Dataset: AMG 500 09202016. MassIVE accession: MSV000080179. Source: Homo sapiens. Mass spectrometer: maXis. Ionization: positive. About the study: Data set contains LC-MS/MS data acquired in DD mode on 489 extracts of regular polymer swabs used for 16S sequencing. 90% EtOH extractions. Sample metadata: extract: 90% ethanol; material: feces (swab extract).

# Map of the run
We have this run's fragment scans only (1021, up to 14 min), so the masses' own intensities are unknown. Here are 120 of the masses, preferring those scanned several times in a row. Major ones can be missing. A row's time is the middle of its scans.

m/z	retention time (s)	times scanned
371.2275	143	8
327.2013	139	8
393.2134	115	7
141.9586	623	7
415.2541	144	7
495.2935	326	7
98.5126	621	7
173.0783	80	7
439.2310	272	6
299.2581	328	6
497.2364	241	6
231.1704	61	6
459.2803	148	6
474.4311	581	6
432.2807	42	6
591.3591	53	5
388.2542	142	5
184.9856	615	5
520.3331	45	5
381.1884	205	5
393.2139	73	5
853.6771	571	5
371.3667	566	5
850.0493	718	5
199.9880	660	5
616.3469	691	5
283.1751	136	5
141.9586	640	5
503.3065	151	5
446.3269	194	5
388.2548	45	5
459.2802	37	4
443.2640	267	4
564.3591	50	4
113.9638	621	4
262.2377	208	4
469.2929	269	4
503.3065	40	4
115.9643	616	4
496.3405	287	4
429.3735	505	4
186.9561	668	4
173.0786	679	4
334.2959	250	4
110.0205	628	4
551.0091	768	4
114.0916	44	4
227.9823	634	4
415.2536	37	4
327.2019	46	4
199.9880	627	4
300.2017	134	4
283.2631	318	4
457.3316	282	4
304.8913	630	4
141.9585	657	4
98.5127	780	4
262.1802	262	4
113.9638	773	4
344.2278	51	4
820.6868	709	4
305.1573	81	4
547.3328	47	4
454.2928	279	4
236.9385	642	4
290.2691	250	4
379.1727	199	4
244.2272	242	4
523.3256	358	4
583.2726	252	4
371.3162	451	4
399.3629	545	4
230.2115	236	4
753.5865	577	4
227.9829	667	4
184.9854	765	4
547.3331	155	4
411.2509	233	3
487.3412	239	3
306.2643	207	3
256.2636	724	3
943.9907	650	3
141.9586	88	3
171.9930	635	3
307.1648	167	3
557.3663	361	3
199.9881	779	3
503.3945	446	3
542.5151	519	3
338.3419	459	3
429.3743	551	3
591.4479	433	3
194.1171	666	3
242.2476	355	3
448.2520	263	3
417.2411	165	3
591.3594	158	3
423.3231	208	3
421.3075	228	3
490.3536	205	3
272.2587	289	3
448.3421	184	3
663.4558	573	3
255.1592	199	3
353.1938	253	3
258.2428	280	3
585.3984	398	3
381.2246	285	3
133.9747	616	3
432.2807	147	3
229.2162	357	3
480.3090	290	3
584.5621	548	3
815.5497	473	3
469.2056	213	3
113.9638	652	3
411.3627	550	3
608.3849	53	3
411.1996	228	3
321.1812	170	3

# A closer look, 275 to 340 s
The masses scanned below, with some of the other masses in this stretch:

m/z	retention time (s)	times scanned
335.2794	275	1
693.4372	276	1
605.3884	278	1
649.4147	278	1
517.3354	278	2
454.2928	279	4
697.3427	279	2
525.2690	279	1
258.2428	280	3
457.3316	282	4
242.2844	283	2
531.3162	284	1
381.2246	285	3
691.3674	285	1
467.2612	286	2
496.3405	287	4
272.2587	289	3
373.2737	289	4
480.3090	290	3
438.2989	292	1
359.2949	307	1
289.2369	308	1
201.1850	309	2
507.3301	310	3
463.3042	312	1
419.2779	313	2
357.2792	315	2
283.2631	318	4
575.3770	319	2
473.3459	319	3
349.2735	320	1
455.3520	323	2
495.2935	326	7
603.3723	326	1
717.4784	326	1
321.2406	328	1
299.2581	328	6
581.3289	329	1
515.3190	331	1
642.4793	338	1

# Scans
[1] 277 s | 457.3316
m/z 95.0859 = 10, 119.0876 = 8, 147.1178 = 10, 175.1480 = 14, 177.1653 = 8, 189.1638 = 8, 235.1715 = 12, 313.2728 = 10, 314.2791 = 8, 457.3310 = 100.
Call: Likely formula C29H44O4 ([M+H]+, ion C29H45O4+).

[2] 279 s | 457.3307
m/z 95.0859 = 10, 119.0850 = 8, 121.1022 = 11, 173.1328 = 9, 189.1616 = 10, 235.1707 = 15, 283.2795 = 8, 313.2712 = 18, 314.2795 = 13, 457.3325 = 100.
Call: Ion formula C29H45O4+; adduct and structure open.

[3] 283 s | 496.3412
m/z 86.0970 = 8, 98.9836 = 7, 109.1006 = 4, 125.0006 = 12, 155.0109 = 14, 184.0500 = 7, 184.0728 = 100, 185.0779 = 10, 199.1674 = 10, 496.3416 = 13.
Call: Best ion formula, uncertain: C24H51NO7P+.
Annotated peaks: 86.0970 C5H12N+; 98.9836 H4O4P+; 109.1006 C8H13+; 125.0006 C2H6O4P+; 155.0109 C3H8O5P+; 184.0728 C5H15NO4P+; 496.3416 C24H51NO7P+ precursor

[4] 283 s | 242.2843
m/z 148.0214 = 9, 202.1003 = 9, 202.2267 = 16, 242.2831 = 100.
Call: Ion formula C16H36N+; adduct and structure open.

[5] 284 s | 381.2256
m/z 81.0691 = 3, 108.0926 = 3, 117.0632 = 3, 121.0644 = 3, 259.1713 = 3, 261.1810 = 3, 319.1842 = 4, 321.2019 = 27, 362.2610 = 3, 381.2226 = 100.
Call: Not annotated.

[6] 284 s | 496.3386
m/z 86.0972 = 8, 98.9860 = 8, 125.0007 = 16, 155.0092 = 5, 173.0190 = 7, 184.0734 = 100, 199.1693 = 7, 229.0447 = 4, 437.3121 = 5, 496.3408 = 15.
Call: Best ion formula, uncertain: C24H51NO7P+.
Annotated peaks: 86.0972 C5H12N+; 125.0007 C2H6O4P+; 184.0734 C5H15NO4P+; 199.1693 C12H23O2+; 496.3408 C24H51NO7P+ precursor

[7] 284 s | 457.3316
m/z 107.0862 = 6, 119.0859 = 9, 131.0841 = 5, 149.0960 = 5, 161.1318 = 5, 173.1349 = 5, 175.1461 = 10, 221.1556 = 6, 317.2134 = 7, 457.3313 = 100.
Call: Ion formula C29H45O4+; adduct and structure open.

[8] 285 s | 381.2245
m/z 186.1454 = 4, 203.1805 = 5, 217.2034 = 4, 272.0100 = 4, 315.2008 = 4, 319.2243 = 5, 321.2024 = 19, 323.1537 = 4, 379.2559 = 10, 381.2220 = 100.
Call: Precursor loses C2H4O2 to 321.2024.

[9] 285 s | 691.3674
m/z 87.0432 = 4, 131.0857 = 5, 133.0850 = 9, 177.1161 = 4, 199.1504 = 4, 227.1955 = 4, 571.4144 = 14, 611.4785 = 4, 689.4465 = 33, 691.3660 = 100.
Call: Low-mass fragments fit 131.0857 C10H11+.

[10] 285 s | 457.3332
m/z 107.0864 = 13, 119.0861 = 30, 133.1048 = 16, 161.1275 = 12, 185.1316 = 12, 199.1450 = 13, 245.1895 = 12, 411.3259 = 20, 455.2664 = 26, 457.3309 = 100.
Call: Ion formula C29H45O4+; adduct and structure open. This scan alone may not settle the call.

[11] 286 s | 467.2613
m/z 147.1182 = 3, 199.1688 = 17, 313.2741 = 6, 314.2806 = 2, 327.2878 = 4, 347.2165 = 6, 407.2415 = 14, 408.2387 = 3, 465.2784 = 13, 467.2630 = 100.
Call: Best ion formula, uncertain: C23H40NaO8+.

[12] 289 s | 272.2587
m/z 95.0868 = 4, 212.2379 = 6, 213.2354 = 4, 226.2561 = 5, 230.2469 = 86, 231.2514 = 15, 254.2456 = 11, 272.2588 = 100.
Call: Ion formula C16H34NO2+; adduct and structure open. This scan alone may not settle the call.

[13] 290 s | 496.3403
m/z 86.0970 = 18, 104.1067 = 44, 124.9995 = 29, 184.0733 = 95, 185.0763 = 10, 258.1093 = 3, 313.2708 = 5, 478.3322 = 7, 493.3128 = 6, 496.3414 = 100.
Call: Level 3: LPC 16:0 | C24H50NO7P | [M+H]+.
Annotated peaks: 86.0970 C5H12N+; 104.1067 C5H14NO+; 124.9995 C2H6O4P+; 184.0733 C5H15NO4P+; 496.3414 C24H51NO7P+ precursor

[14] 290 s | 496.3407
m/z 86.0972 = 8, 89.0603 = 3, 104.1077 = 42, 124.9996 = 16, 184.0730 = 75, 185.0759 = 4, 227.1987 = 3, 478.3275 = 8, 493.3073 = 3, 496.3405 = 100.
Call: [M+H]+ of LPC 16:0, C24H50NO7P (rule-based lipid annotation).
Annotated peaks: 86.0972 C5H12N+; 104.1077 C5H14NO+; 124.9996 C2H6O4P+; 184.0730 C5H15NO4P+; 496.3405 C24H51NO7P+ precursor

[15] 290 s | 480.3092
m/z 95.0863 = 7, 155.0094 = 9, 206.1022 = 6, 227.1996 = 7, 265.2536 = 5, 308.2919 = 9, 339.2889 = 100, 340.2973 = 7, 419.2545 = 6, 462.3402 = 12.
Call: [M+H]+ of LPE 18:1, C23H46NO7P (rule-based lipid annotation).
Annotated peaks: 95.0863 C7H11+; 265.2536 C18H33O+; 339.2889 C21H39O3+

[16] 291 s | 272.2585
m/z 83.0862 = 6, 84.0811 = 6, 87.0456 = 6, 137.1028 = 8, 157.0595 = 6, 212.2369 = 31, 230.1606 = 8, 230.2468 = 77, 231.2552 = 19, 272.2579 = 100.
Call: Ion formula C16H34NO2+; adduct and structure open. This scan alone may not settle the call.

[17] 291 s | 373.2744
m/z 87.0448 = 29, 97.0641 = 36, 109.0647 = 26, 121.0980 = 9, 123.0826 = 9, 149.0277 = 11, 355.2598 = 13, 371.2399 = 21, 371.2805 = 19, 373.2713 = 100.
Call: Low-mass fragments fit 109.0647 C7H9O+.

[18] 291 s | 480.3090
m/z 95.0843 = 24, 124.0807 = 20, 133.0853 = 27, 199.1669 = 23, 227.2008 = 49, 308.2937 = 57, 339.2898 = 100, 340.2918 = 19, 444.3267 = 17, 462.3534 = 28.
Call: Level 3: LPE 18:1 | C23H46NO7P | [M+H]+.
Annotated peaks: 133.0853 C6H13O3+; 227.2008 C14H27O2+; 339.2898 C21H39O3+

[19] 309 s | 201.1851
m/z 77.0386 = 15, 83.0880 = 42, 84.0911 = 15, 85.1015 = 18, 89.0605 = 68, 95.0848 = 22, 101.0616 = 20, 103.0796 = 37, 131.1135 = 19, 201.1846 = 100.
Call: Ion formula C12H25O2+; adduct and structure open.

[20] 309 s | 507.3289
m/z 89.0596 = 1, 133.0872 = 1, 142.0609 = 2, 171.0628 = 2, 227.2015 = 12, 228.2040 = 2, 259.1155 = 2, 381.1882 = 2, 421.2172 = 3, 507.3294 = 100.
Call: Likely formula C27H48O7 ([M+Na]+, ion C27H48NaO7+). Another ion of the same compound would help confirm this.
Annotated peaks: 171.0628 C6H12NaO4+; 227.2015 C14H27O2+; 259.1155 C10H20NaO6+; 381.1882 C18H30NaO7+; 507.3294 C27H48NaO7+ precursor

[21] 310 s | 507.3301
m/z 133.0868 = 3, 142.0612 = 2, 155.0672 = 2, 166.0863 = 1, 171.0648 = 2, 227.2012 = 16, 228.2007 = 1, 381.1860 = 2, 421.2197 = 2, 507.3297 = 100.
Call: Likely formula C27H48O7 ([M+Na]+, ion C27H48NaO7+). Another ion of the same compound would help confirm this.
Annotated peaks: 155.0672 C6H12NaO3+; 171.0648 C8H11O4+; 227.2012 C14H27O2+; 421.2197 C21H34NaO7+; 507.3297 C27H48NaO7+ precursor

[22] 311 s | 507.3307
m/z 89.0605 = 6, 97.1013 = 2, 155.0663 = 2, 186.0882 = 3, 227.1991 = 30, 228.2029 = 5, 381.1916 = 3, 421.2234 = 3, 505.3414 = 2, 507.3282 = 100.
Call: Best ion formula, uncertain: C27H48NaO7+. Another ion of the same compound would help confirm this.

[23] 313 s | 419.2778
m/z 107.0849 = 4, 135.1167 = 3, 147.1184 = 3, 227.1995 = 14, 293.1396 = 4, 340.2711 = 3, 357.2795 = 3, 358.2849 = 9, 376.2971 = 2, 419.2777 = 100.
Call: Best ion formula, uncertain: C23H40NaO5+. Another ion of the same compound would help confirm this.

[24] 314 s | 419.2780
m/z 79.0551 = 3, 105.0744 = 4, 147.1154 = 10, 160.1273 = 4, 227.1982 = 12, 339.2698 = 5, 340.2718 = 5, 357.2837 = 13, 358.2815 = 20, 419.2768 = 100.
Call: Best ion formula, uncertain: C23H40NaO5+. Another ion of the same compound would help confirm this.

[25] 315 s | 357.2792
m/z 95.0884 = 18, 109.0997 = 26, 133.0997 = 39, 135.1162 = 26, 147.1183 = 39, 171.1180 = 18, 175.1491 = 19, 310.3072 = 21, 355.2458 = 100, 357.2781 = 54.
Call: Ion formula C24H37O2+; adduct and structure open. This scan alone may not settle the call.

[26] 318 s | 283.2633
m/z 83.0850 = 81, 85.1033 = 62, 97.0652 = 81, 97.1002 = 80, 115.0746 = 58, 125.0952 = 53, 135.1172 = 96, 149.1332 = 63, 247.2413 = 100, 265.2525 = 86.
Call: Ion formula C18H35O2+; adduct and structure open. This scan alone may not settle the call.

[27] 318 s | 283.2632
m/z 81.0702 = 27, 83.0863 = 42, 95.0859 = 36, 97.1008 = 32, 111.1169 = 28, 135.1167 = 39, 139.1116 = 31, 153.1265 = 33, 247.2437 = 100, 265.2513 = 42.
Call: Ion formula C18H35O2+; adduct and structure open.

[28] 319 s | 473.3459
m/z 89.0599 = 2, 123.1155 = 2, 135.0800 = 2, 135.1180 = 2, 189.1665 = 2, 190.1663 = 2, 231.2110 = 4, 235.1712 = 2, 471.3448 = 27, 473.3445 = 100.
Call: Low-mass fragments fit 89.0599 C4H9O2+.

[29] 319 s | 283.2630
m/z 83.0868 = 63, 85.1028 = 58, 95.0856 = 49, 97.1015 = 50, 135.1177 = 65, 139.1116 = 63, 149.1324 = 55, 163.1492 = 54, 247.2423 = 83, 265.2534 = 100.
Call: Ion formula C18H35O2+; adduct and structure open.
Annotated peaks: 95.0856 C7H11+; 97.1015 C7H13+; 135.1177 C10H15+; 139.1116 C9H15O+; 149.1324 C11H17+; 247.2423 C18H31+; 265.2534 C18H33O+

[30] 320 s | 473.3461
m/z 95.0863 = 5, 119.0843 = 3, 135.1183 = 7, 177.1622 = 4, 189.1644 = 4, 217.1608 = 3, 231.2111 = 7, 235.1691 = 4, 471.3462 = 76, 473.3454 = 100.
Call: Best ion formula, uncertain: C24H50NaO7+. Another ion of the same compound would help confirm this.

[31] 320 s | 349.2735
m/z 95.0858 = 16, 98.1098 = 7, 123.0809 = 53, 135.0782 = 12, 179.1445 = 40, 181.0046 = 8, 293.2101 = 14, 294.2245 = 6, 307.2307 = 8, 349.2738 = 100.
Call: Likely formula C22H36O3 ([M+H]+, ion C22H37O3+).

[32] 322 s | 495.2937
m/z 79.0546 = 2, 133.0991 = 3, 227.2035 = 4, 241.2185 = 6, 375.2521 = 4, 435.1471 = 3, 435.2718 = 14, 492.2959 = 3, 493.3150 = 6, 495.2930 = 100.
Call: Best ion formula, uncertain: C25H44NaO8+. This scan alone may not settle the call.

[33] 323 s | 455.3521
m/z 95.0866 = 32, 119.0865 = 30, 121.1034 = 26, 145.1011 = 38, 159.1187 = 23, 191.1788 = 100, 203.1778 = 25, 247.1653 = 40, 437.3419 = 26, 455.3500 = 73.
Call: Ion formula C30H47O3+; adduct and structure open.
Annotated peaks: 95.0866 C7H11+; 119.0865 C9H11+; 145.1011 C11H13+; 191.1788 C14H23+; 437.3419 C30H45O2+; 455.3500 C30H47O3+ precursor
Possible structures for C30H46O3 [M+H]+ (probability): 3-Hydroxy-11-ursen-28,13-olide, CC1CCC23CCC4(C)C5(C)CCC6C(C)(C)C(O)CCC6(C)C5C=CC4(OC2=O)C3C1C 10%; other 90%

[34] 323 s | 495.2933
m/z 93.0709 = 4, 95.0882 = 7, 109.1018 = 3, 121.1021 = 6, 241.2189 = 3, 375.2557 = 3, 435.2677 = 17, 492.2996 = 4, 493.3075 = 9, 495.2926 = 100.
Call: Best ion formula, uncertain: C25H44NaO8+. This scan alone may not settle the call.

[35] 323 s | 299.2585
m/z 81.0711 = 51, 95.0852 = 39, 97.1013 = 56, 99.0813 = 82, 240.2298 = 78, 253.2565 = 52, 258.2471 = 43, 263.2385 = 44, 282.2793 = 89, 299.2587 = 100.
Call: Ion formula C18H35O3+; adduct and structure open. Some main peaks are unassigned, so the spectrum may be mixed.

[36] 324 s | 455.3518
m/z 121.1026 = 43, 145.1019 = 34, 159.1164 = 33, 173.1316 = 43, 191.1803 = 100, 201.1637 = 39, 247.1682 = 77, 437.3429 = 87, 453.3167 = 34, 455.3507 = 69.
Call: Ion formula C30H47O3+; adduct and structure open.

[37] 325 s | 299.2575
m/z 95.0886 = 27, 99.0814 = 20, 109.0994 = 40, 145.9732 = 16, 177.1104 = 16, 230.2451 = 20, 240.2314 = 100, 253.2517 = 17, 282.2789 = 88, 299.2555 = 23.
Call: Ion formula C18H35O3+; adduct and structure open. This scan alone may not settle the call. Some main peaks are unassigned, so the spectrum may be mixed.

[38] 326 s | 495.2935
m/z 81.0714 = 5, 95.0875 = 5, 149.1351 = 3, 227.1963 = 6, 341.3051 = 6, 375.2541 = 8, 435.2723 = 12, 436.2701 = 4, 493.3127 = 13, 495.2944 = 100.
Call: Best ion formula, uncertain: C25H44NaO8+.

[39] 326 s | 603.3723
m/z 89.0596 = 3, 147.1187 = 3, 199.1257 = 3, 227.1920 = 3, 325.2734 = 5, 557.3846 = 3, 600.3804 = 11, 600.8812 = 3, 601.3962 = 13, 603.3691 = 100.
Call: Low-mass fragments fit 89.0596 C4H9O2+. Often a marker: 89.0596 (polyethylene glycol unit); isomers are possible.

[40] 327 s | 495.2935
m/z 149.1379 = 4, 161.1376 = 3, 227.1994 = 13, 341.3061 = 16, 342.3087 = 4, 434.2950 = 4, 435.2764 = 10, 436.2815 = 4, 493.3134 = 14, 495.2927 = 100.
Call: Best ion formula, uncertain: C25H44NaO8+. This scan alone may not settle the call.

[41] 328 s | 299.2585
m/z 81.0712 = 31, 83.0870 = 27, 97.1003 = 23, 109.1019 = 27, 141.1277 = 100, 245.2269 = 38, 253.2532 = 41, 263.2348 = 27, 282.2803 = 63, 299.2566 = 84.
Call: Ion formula C18H35O3+; adduct and structure open. This scan alone may not settle the call.
Annotated peaks: 97.1003 C7H13+; 109.1019 C8H13+; 141.1277 C9H17O+; 245.2269 C18H29+; 253.2532 C17H33O+; 299.2566 C18H35O3+ precursor

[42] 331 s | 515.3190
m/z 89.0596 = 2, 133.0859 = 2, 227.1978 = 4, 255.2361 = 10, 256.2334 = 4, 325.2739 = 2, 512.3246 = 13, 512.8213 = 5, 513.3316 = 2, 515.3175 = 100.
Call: Best ion formula, uncertain: C25H48NaO9+. Another ion of the same compound would help confirm this.

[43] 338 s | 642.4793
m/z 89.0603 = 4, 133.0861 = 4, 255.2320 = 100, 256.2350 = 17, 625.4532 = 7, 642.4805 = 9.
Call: Likely CCCCCCCCCCCCCC(=O)OCCOCCOCCOCCOCCOCCOCCOCCOCCO or a close isomer (C32H64O11, [M+NH4]+).
Annotated peaks: 133.0861 C6H13O3+; 255.2320 C16H31O2+; 625.4532 C32H65O11+; 642.4805 C32H68NO11+ precursor

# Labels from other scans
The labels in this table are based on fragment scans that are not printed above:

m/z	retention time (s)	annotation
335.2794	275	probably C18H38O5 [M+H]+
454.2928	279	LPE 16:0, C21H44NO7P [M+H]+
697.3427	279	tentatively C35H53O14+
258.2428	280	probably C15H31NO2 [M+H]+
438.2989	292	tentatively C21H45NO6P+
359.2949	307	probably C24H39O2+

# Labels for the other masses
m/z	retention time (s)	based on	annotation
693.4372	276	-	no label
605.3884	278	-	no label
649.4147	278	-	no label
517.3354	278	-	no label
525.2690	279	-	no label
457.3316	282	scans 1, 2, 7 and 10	probably C29H44O4 [M+H]+
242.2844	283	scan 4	probably C16H36N+
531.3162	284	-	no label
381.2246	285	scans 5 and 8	no label
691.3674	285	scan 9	no label
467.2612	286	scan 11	tentatively C23H40NaO8+
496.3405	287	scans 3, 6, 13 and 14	LPC 16:0, C24H50NO7P [M+H]+
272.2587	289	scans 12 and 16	probably C16H34NO2+
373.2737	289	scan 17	no label
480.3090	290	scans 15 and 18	LPE 18:1, C23H46NO7P [M+H]+
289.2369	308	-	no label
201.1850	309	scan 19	probably C12H25O2+
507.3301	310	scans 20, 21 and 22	probably C27H48O7 [M+Na]+
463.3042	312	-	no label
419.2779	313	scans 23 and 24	tentatively C23H40NaO5+
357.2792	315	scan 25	probably C24H37O2+
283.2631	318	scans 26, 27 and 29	probably C18H35O2+
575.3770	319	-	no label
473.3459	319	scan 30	tentatively C24H50NaO7+
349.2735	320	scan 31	probably C22H36O3 [M+H]+
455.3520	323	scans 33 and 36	C30H47O3+
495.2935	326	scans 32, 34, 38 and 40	tentatively C25H44NaO8+
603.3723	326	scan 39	no label
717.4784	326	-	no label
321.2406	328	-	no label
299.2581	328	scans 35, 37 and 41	probably C18H35O3+ (the spectrum may be mixed)
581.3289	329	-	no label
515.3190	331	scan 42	tentatively C25H48NaO9+
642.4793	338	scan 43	likely CCCCCCCCCCCCCC(=O)OCCOCCOCCOCCOCCOCCOCCOCCOCCO or an isomer, C32H64O11 [M+NH4]+, usually a lab contaminant